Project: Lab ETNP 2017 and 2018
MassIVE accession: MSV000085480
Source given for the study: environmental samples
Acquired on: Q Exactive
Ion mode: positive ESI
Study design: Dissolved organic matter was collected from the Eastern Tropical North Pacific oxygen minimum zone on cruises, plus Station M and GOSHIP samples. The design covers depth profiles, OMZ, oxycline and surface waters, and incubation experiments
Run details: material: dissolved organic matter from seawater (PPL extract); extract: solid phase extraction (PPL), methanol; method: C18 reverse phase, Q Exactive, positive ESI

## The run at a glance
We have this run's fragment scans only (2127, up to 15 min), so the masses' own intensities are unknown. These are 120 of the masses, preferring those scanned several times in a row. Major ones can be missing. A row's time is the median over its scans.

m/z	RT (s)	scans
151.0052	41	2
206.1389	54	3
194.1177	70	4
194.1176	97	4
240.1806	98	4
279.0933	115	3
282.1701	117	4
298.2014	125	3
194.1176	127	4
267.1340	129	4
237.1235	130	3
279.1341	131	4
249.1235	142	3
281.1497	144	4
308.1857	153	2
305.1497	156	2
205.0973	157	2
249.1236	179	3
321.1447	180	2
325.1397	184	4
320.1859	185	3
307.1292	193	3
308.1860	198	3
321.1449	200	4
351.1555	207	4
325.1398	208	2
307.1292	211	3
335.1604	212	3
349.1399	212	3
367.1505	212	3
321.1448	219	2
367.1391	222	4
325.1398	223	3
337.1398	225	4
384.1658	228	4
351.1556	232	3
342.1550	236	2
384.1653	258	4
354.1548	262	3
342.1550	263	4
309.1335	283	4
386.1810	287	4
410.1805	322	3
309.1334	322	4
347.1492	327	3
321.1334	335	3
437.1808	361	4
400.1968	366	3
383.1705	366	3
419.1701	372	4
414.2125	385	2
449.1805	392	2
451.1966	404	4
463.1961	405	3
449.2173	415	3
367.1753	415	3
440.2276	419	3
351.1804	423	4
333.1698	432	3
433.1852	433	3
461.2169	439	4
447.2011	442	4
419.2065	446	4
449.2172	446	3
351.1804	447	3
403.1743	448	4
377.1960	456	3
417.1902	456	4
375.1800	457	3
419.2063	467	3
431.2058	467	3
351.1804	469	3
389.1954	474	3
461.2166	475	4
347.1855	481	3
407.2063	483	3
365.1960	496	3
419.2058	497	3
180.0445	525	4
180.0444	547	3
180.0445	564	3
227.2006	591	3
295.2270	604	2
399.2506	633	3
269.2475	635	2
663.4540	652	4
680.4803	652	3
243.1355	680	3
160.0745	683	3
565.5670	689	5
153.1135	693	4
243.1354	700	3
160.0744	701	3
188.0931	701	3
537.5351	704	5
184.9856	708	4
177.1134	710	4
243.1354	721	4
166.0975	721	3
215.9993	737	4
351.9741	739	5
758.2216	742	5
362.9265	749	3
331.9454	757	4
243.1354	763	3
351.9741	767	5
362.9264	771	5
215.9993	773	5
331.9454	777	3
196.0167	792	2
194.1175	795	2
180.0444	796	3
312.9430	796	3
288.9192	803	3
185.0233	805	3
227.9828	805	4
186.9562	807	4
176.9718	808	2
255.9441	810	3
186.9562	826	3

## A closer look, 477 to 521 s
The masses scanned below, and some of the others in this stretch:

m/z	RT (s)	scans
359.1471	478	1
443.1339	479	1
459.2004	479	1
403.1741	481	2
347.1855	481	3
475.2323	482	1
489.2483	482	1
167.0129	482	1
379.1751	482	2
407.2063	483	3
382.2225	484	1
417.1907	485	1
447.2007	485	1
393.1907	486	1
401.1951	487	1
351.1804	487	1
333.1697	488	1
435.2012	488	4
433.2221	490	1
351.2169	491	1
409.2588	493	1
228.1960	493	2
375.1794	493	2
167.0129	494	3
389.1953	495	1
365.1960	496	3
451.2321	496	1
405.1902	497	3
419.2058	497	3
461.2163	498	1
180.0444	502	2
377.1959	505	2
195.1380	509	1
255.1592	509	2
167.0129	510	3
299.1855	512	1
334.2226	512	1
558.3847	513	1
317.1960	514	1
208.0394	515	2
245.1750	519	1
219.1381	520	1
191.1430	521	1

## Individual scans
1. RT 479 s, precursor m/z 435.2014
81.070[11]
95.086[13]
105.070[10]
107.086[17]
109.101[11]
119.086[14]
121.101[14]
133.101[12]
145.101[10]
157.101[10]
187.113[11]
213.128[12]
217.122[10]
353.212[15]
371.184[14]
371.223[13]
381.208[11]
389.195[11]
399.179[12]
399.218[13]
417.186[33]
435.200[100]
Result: Best ion formula, uncertain: C23H31O8+. Confidence 0.89.
Peaks: 81.070 C6H9+ | 95.086 C7H11+ | 105.070 C8H9+ | 107.086 C8H11+ | 109.101 C8H13+ | 119.086 C9H11+ | 121.101 C9H13+ | 133.101 C10H13+ | 145.101 C11H13+ | 157.101 C12H13+ | 187.113 C13H15O+ | 213.128 C15H17O+ | 217.122 C14H17O2+ | 371.184 C22H27O5+ (CH2O2 + H2O lost) | 389.195 C22H29O6+ (CH2O2 lost) | 399.179 C23H27O6+ (2 H2O lost) | 435.200 precursor

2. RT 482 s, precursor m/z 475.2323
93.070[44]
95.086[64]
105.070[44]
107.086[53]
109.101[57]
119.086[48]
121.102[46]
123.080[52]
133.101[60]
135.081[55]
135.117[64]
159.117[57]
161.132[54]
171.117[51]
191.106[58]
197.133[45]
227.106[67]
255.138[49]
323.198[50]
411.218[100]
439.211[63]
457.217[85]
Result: Composition C26H35O8+; not identified further. Confidence 0.97.
Ranked candidates for C26H34O8 [M+H]+: Terretonin D, C=C1CC2C3(C)CCC(=O)C(C)(C)C3C(=O)C(O)C2(C)C2C(=O)OC(C)(C(=O)OC)C(=O)C12C (0.25) | Terreustoxin E, C=C1CC2C3(C)CCC(=O)C(C)(C)C3C(=O)C(O)C2(C)C2(C(=O)OC)C(=O)C(C)OC(=O)C12C (0.08) | other (0.67)
Peaks: 93.070 C7H9+ | 95.086 C7H11+ | 105.070 C8H9+ | 107.086 C8H11+ | 109.101 C8H13+ | 119.086 C9H11+ | 121.102 C9H13+ | 123.080 C8H11O+ | 133.101 C10H13+ | 135.081 C9H11O+ | 135.117 C10H15+ | 159.117 C12H15+ | 161.132 C12H17+ | 171.117 C13H15+ | 191.106 C12H15O2+ | 197.133 C15H17+ | 227.106 C15H15O2+ | 255.138 C17H19O2+ | 411.218 C25H31O5+ (CH2O2 + H2O lost) | 439.211 C26H31O6+ (2 H2O lost)

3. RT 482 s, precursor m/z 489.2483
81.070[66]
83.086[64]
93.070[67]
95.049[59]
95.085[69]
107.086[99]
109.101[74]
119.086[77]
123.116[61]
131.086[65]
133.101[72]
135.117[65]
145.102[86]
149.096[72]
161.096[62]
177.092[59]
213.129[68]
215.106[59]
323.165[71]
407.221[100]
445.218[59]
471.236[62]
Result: Composition C27H37O8+; not identified further. Confidence 0.97.
Peaks: 81.070 C6H9+ | 83.086 C6H11+ | 93.070 C7H9+ | 95.049 C6H7O+ | 95.085 C7H11+ | 107.086 C8H11+ | 109.101 C8H13+ | 119.086 C9H11+ | 123.116 C9H15+ | 131.086 C10H11+ | 133.101 C10H13+ | 135.117 C10H15+ | 145.102 C11H13+ | 149.096 C10H13O+ | 161.096 C11H13O+ | 177.092 C11H13O2+ | 215.106 C14H15O2+ | 323.165 C21H23O3+ (C6H14O5 lost) | 407.221 C26H31O4+

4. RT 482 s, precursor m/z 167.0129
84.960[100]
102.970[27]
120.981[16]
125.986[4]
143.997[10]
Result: Reads as inorganic or metal-containing ion. Confidence 0.80.

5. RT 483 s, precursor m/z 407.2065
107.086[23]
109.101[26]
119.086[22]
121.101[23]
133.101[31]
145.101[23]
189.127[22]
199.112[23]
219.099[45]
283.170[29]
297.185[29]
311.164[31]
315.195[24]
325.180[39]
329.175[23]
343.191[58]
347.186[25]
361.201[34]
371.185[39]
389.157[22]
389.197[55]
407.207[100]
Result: C22H31O7+; most likely C22H30O7 as [M+H]+. No structure assigned. Confidence 0.83.
Ranked candidates for C22H30O7 [M+H]+: COC1=C(C)C2(O)CC(=O)OC3CC4C(C)CC(O)C(=O)C4(C)C(C)(C1=O)C32C (0.07) | Picrasin E, COC1=CC(C)C2CC3OC(=O)CC4(O)C(C)C5OCOC5C(C2(C)C1=O)C34C (0.04) | other (0.89)
Peaks: 107.086 C8H11+ | 109.101 C8H13+ | 119.086 C9H11+ | 121.101 C9H13+ | 133.101 C10H13+ | 145.101 C11H13+ | 189.127 C13H17O+ | 199.112 C14H15O+ | 283.170 C19H23O2+ (C3H8O5 lost) | 297.185 C20H25O2+ (C2H6O5 lost) | 311.164 C20H23O3+ | 315.195 C20H27O3+ (C2H4O4 lost) | 325.180 C21H25O3+ | 329.175 C20H25O4+ (C2H6O3 lost) | 343.191 C21H27O4+ (CH2O2 + H2O lost) | 347.186 C20H27O5+ (C2H4O2 lost) | 361.201 C21H29O5+ (CH2O2 lost) | 371.185 C22H27O5+ (2 H2O lost) | 389.197 C22H29O6+ (H2O lost) | 407.207 precursor

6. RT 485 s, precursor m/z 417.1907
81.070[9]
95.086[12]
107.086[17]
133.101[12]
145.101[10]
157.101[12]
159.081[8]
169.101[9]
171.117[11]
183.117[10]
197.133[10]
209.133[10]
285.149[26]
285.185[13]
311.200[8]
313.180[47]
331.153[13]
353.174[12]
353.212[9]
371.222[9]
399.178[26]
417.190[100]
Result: Composition C23H29O7+; not identified further. A better scan would help confirm this. Confidence 0.91.
Peaks: 81.070 C6H9+ | 95.086 C7H11+ | 107.086 C8H11+ | 133.101 C10H13+ | 145.101 C11H13+ | 157.101 C12H13+ | 159.081 C11H11O+ | 169.101 C13H13+ | 171.117 C13H15+ | 183.117 C14H15+ | 197.133 C15H17+ | 209.133 C16H17+ | 285.149 C18H21O3+ (C5H8O4 lost) | 285.185 C19H25O2+ (C4H4O5 lost) | 311.200 C21H27O2+ (C2H2O5 lost) | 313.180 C20H25O3+ (C3H4O4 lost) | 331.153 C19H23O5+ (C4H6O2 lost) | 353.174 C22H25O4+ (CH2O2 + H2O lost) | 417.190 precursor

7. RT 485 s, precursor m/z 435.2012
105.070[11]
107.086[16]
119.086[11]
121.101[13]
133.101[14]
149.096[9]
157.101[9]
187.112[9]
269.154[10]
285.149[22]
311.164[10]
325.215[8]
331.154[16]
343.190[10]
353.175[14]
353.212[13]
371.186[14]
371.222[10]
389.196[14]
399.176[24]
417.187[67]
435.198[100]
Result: Mass differences fit CH2O2 to 389.196, CH2O2 + H2O to 371.186. Low-mass fragments fit 157.101 C12H13+, 149.096 C10H13O+, 133.101 C10H13+, 121.101 C9H13+, 119.086 C9H11+, 107.086 C8H11+, 105.070 C8H9+. No confident formula. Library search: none.

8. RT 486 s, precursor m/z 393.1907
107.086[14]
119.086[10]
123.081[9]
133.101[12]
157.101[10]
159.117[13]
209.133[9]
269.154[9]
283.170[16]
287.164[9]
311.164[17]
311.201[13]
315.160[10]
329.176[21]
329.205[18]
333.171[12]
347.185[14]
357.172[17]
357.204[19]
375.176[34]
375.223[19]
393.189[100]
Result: C21H29O7+; most likely C21H28O7 as [M+H]+. No structure assigned. Confidence 0.74.
Peaks: 107.086 C8H11+ | 119.086 C9H11+ | 123.081 C8H11O+ | 133.101 C10H13+ | 157.101 C12H13+ | 159.117 C12H15+ | 209.133 C16H17+ (C5H12O7 lost) | 269.154 C18H21O2+ (C3H8O5 lost) | 283.170 C19H23O2+ (C2H6O5 lost) | 287.164 C18H23O3+ (C3H6O4 lost) | 311.164 C20H23O3+ | 315.160 C19H23O4+ (C2H6O3 lost) | 329.176 C20H25O4+ (CH2O2 + H2O lost) | 347.185 C20H27O5+ (CH2O2 lost) | 393.189 precursor

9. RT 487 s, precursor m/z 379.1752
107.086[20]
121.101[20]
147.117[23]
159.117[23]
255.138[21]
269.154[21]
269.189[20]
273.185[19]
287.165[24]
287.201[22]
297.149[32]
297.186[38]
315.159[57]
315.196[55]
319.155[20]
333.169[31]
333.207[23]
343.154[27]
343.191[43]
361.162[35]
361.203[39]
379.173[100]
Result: C20H27O7+; most likely C20H26O7 as [M+H]+. No structure assigned. Confidence 0.86.
Peaks: 107.086 C8H11+ | 121.101 C9H13+ | 147.117 C11H15+ | 159.117 C12H15+ | 255.138 C17H19O2+ (C3H8O5 lost) | 269.154 C18H21O2+ (C2H6O5 lost) | 273.185 C18H25O2+ (C2H2O5 lost) | 287.165 C18H23O3+ (C2H4O4 lost) | 297.149 C19H21O3+ | 315.159 C19H23O4+ (CH2O2 + H2O lost) | 319.155 C18H23O5+ (C2H4O2 lost) | 333.169 C19H25O5+ (CH2O2 lost) | 343.154 C20H23O5+ (2 H2O lost) | 379.173 precursor

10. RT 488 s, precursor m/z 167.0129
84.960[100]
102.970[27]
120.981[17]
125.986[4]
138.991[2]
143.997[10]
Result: Reads as inorganic or metal-containing ion. Confidence 0.80.

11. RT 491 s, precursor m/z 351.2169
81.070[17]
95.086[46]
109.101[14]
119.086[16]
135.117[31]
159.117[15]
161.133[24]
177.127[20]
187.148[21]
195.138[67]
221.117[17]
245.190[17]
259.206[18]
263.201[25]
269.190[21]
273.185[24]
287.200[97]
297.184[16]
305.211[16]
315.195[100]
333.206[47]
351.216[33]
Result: Composition C20H31O5+; not identified further. Confidence 1.00.
Peaks: 81.070 C6H9+ | 95.086 C7H11+ | 109.101 C8H13+ | 119.086 C9H11+ | 135.117 C10H15+ | 159.117 C12H15+ (C8H16O5 lost) | 161.133 C12H17+ (C8H14O5 lost) | 177.127 C12H17O+ (C8H14O4 lost) | 187.148 C14H19+ (C6H12O5 lost) | 195.138 C12H19O2+ (C8H12O3 lost) | 221.117 C13H17O3+ (C7H14O2 lost) | 245.190 C17H25O+ (C3H6O4 lost) | 259.206 C18H27O+ (C2H4O4 lost) | 263.201 C17H27O2+ (C3H4O3 lost) | 269.190 C19H25O+ | 273.185 C18H25O2+ (C2H6O3 lost) | 287.200 C19H27O2+ (CH2O2 + H2O lost) | 297.184 C20H25O2+ (3 H2O lost) | 305.211 C19H29O3+ (CH2O2 lost) | 315.195 C20H27O3+ (2 H2O lost) | 333.206 C20H29O4+ (H2O lost) | 351.216 precursor

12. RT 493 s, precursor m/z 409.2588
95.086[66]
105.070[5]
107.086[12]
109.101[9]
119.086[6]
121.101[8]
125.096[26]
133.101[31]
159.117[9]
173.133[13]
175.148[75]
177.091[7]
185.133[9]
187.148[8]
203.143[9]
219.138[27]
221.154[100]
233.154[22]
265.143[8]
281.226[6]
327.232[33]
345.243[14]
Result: Composition C23H37O6+; not identified further. Confidence 0.98.
Peaks: 95.086 C7H11+ | 105.070 C8H9+ | 107.086 C8H11+ | 109.101 C8H13+ | 119.086 C9H11+ | 121.101 C9H13+ | 125.096 C8H13O+ | 133.101 C10H13+ | 159.117 C12H15+ | 173.133 C13H17+ | 175.148 C13H19+ | 177.091 C11H13O2+ | 185.133 C14H17+ | 187.148 C14H19+ | 203.143 C14H19O+ | 219.138 C14H19O2+ (C9H18O4 lost) | 221.154 C14H21O2+ (C9H16O4 lost) | 233.154 C15H21O2+ (C8H16O4 lost) | 265.143 C15H21O4+ (C8H16O2 lost) | 281.226 C21H29+ | 327.232 C22H31O2+ | 345.243 C22H33O3+ (CH2O2 + H2O lost)

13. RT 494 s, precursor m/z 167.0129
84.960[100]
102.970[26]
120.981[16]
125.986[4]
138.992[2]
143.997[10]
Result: Reads as inorganic or metal-containing ion. Confidence 0.80.

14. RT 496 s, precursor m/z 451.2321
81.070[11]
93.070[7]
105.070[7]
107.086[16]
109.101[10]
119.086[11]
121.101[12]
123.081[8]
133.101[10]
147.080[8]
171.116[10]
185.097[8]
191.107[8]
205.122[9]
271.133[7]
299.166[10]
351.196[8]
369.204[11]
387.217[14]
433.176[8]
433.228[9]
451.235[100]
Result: Best ion formula, uncertain: C24H35O8+. Confidence 0.59.
Peaks: 81.070 C6H9+ | 93.070 C7H9+ | 105.070 C8H9+ | 107.086 C8H11+ | 109.101 C8H13+ | 119.086 C9H11+ | 121.101 C9H13+ | 123.081 C8H11O+ | 133.101 C10H13+ | 147.080 C10H11O+ | 171.116 C13H15+ | 185.097 C13H13O+ | 191.107 C12H15O2+ | 205.122 C13H17O2+ | 271.133 C17H19O3+ (C7H16O5 lost) | 351.196 C23H27O3+ | 387.217 C23H31O5+ (CH2O2 + H2O lost) | 451.235 precursor

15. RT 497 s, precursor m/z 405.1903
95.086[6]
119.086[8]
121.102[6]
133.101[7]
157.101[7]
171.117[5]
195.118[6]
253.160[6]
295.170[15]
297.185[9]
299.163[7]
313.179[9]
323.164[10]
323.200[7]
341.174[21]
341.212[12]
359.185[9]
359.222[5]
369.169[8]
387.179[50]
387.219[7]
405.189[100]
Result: Mass differences fit 2 H2O to 369.169, CH2O2 to 359.185, CH2O2 + H2O to 341.174. Low-mass fragments fit 171.117 C13H15+, 157.101 C12H13+, 133.101 C10H13+, 121.102 C9H13+, 119.086 C9H11+, 95.086 C7H11+. No confident formula. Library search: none.

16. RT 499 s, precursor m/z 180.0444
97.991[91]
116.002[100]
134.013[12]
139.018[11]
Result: Probably not a sample metabolite as such: calcium adduct ion, CaC6H10N3O+. Confidence 0.90.

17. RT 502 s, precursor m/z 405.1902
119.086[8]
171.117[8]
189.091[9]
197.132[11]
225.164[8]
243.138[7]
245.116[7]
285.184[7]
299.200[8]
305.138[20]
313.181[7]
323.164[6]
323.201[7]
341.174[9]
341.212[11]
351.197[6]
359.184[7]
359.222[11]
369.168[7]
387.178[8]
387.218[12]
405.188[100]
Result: Mass differences fit CH2O2 to 359.184, CH2O2 + H2O to 341.174, C6H10O5 to 243.138. Low-mass fragments fit 171.117 C13H15+, 119.086 C9H11+. No confident formula. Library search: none.

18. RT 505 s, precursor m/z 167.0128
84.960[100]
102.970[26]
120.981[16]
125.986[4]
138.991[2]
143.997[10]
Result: Reads as inorganic or metal-containing ion. Confidence 0.80.

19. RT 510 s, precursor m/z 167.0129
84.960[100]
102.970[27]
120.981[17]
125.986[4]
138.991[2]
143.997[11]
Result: Reads as inorganic or metal-containing ion. Confidence 0.80.

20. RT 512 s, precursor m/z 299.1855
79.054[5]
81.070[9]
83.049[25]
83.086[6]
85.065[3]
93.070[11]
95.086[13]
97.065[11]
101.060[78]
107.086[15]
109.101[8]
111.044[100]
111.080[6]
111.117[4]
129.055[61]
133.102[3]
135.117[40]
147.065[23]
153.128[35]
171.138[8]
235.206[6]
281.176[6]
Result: Composition C16H27O5+; not identified further. Confidence 1.00.
Peaks: 79.054 C6H7+ | 81.070 C6H9+ | 83.049 C5H7O+ | 83.086 C6H11+ | 93.070 C7H9+ | 95.086 C7H11+ | 97.065 C6H9O+ | 101.060 C5H9O2+ (C11H18O3 lost) | 107.086 C8H11+ (C8H16O5 lost) | 109.101 C8H13+ (C8H14O5 lost) | 111.044 C6H7O2+ (C10H20O3 lost) | 111.080 C7H11O+ (C9H16O4 lost) | 129.055 C6H9O3+ (C10H18O2 lost) | 135.117 C10H15+ (C6H12O5 lost) | 147.065 C6H11O4+ (C10H16O lost) | 153.128 C10H17O+ (C6H10O4 lost) | 171.138 C10H19O2+ (C6H8O3 lost)

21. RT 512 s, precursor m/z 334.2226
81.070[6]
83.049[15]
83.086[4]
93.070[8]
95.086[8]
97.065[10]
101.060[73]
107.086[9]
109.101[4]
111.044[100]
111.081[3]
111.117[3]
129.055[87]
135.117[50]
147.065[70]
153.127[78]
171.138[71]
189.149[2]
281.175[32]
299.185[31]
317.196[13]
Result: C16H32NO6+; most likely C16H28O6 as [M+NH4]+. No structure assigned. Confidence 0.99.
Ranked candidates for C16H28O6 [M+NH4]+: O=C(O)CCCCCCCCCOC(=O)CCCCC(=O)O (in silico) (0.17) | other (0.83)
Peaks: 81.070 C6H9+ | 83.049 C5H7O+ | 93.070 C7H9+ | 95.086 C7H11+ | 97.065 C6H9O+ | 101.060 C5H9O2+ | 107.086 C8H11+ | 111.044 C6H7O2+ | 129.055 C6H9O3+ | 135.117 C10H15+ | 147.065 C6H11O4+ (C10H21NO2 lost) | 153.127 C10H17O+ (C6H15NO5 lost) | 171.138 C10H19O2+ (C6H13NO4 lost) | 281.175 C16H25O4+ (2 H2O + NH3 lost) | 299.185 C16H27O5+ (H2O + NH3 lost) | 317.196 C16H29O6+ (NH3 lost)

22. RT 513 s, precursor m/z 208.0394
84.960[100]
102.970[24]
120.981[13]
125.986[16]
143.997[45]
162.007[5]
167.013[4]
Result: Probably not a sample metabolite as such: calcium adduct ion, CaC7H10N3O2+. Confidence 0.80.

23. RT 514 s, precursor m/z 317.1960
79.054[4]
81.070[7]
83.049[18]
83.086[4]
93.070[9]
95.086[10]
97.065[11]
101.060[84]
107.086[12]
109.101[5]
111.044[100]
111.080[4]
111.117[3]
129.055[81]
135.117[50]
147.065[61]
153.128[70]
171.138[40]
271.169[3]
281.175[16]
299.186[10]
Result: Elutes with scan 21, and together they fit one molecule, C16H28O6, as [M+NH4]+ there and [M+H]+ here. That would make the ion C16H29O6+.
Peaks: 79.054 C6H7+ | 81.070 C6H9+ | 83.049 C5H7O+ | 83.086 C6H11+ | 93.070 C7H9+ | 95.086 C7H11+ | 97.065 C6H9O+ | 101.060 C5H9O2+ | 107.086 C8H11+ | 109.101 C8H13+ | 129.055 C6H9O3+ (C10H20O3 lost) | 135.117 C10H15+ (C6H14O6 lost) | 147.065 C6H11O4+ (C10H18O2 lost) | 153.128 C10H17O+ (C6H12O5 lost) | 281.175 C16H25O4+ (2 H2O lost) | 299.186 C16H27O5+ (H2O lost)

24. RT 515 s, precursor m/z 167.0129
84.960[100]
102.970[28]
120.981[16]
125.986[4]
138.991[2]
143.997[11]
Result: Reads as inorganic or metal-containing ion. Confidence 0.80.

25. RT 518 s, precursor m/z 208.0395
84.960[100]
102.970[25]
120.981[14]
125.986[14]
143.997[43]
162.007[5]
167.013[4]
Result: Probably not a sample metabolite as such: calcium adduct ion, CaC7H10N3O2+. Confidence 0.80.

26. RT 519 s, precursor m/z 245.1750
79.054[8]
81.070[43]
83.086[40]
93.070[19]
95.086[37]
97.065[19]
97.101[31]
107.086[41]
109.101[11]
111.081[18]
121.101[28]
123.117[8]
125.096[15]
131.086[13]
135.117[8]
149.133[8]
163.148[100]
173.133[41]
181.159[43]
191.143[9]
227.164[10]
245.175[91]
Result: Tentative: Brassylic acid (C13H24O4, [M+H]+), O=C(O)CCCCCCCCCCCC(=O)O, or a close isomer. Chain isomers are possible.
Peaks: 79.054 C6H7+ | 81.070 C6H9+ (C7H16O4 lost) | 83.086 C6H11+ (C7H14O4 lost) | 93.070 C7H9+ | 95.086 C7H11+ (C6H14O4 lost) | 97.065 C6H9O+ (C7H16O3 lost) | 97.101 C7H13+ (C6H12O4 lost) | 107.086 C8H11+ | 109.101 C8H13+ (C5H12O4 lost) | 111.081 C7H11O+ (C6H14O3 lost) | 121.101 C9H13+ | 123.117 C9H15+ (C4H10O4 lost) | 125.096 C8H13O+ (C5H12O3 lost) | 131.086 C10H11+ | 135.117 C10H15+ | 149.133 C11H17+ | 163.148 C12H19+ | 173.133 C13H17+ | 181.159 C12H21O+ (CH2O2 + H2O lost) | 191.143 C13H19O+ (3 H2O lost) | 227.164 C13H23O3+ (H2O lost) | 245.175 precursor

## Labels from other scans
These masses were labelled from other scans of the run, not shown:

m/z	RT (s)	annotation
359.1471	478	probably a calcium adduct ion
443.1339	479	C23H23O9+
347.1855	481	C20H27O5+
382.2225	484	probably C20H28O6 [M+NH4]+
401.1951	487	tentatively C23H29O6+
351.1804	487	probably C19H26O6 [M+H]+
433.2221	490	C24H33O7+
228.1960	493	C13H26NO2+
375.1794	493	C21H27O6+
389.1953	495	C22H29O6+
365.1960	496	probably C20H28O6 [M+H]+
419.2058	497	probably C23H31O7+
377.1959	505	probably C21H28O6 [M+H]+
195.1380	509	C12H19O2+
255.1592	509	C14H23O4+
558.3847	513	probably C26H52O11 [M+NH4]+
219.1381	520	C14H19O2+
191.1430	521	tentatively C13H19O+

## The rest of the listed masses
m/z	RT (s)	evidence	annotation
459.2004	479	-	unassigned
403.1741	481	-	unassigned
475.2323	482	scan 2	C26H35O8+
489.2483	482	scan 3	C27H37O8+
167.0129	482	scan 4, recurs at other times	probably an inorganic or metal-containing ion (perhaps background, or a peak's tail)
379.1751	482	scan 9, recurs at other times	probably C20H26O7 [M+H]+ (perhaps background, or a peak's tail)
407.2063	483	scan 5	probably C22H30O7 [M+H]+
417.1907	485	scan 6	probably C23H29O7+
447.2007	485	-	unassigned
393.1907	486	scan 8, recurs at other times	probably C21H28O7 [M+H]+ (perhaps background, or a peak's tail)
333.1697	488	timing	probably [M+H-H2O]+ of the molecule that gives 351.1804 (C19H26O6)
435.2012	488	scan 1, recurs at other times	tentatively C23H31O8+ (perhaps background, or a peak's tail)
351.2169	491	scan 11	C20H31O5+
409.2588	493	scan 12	C23H37O6+
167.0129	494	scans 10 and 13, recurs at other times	probably an inorganic or metal-containing ion (perhaps background, or a peak's tail)
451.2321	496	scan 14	tentatively C24H35O8+
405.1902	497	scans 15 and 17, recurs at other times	unassigned (perhaps background, or a peak's tail)
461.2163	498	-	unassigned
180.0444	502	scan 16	probably a calcium adduct ion
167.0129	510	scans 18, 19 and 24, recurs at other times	probably an inorganic or metal-containing ion (perhaps background, or a peak's tail)
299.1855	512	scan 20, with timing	probably [M+H-H2O]+ of the molecule that gives 334.2226 (C16H28O6)
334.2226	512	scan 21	probably C16H28O6 [M+NH4]+
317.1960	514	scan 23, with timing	probably [M+H]+ of the molecule that gives 334.2226 (C16H28O6)
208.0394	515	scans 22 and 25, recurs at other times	probably a calcium adduct ion (perhaps background, or a peak's tail)
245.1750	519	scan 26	tentatively Brassylic acid or an isomer, C13H24O4 [M+H]+, usually a lab contaminant

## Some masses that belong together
- At 487 s, 2 masses probably come from one molecule, C19H26O6: 351.1804 [M+H]+ and 333.1697 [M+H-H2O]+.
- At 512 s, 3 masses probably come from one molecule, C16H28O6: 334.2226 [M+NH4]+, 317.1960 [M+H]+ and 299.1855 [M+H-H2O]+.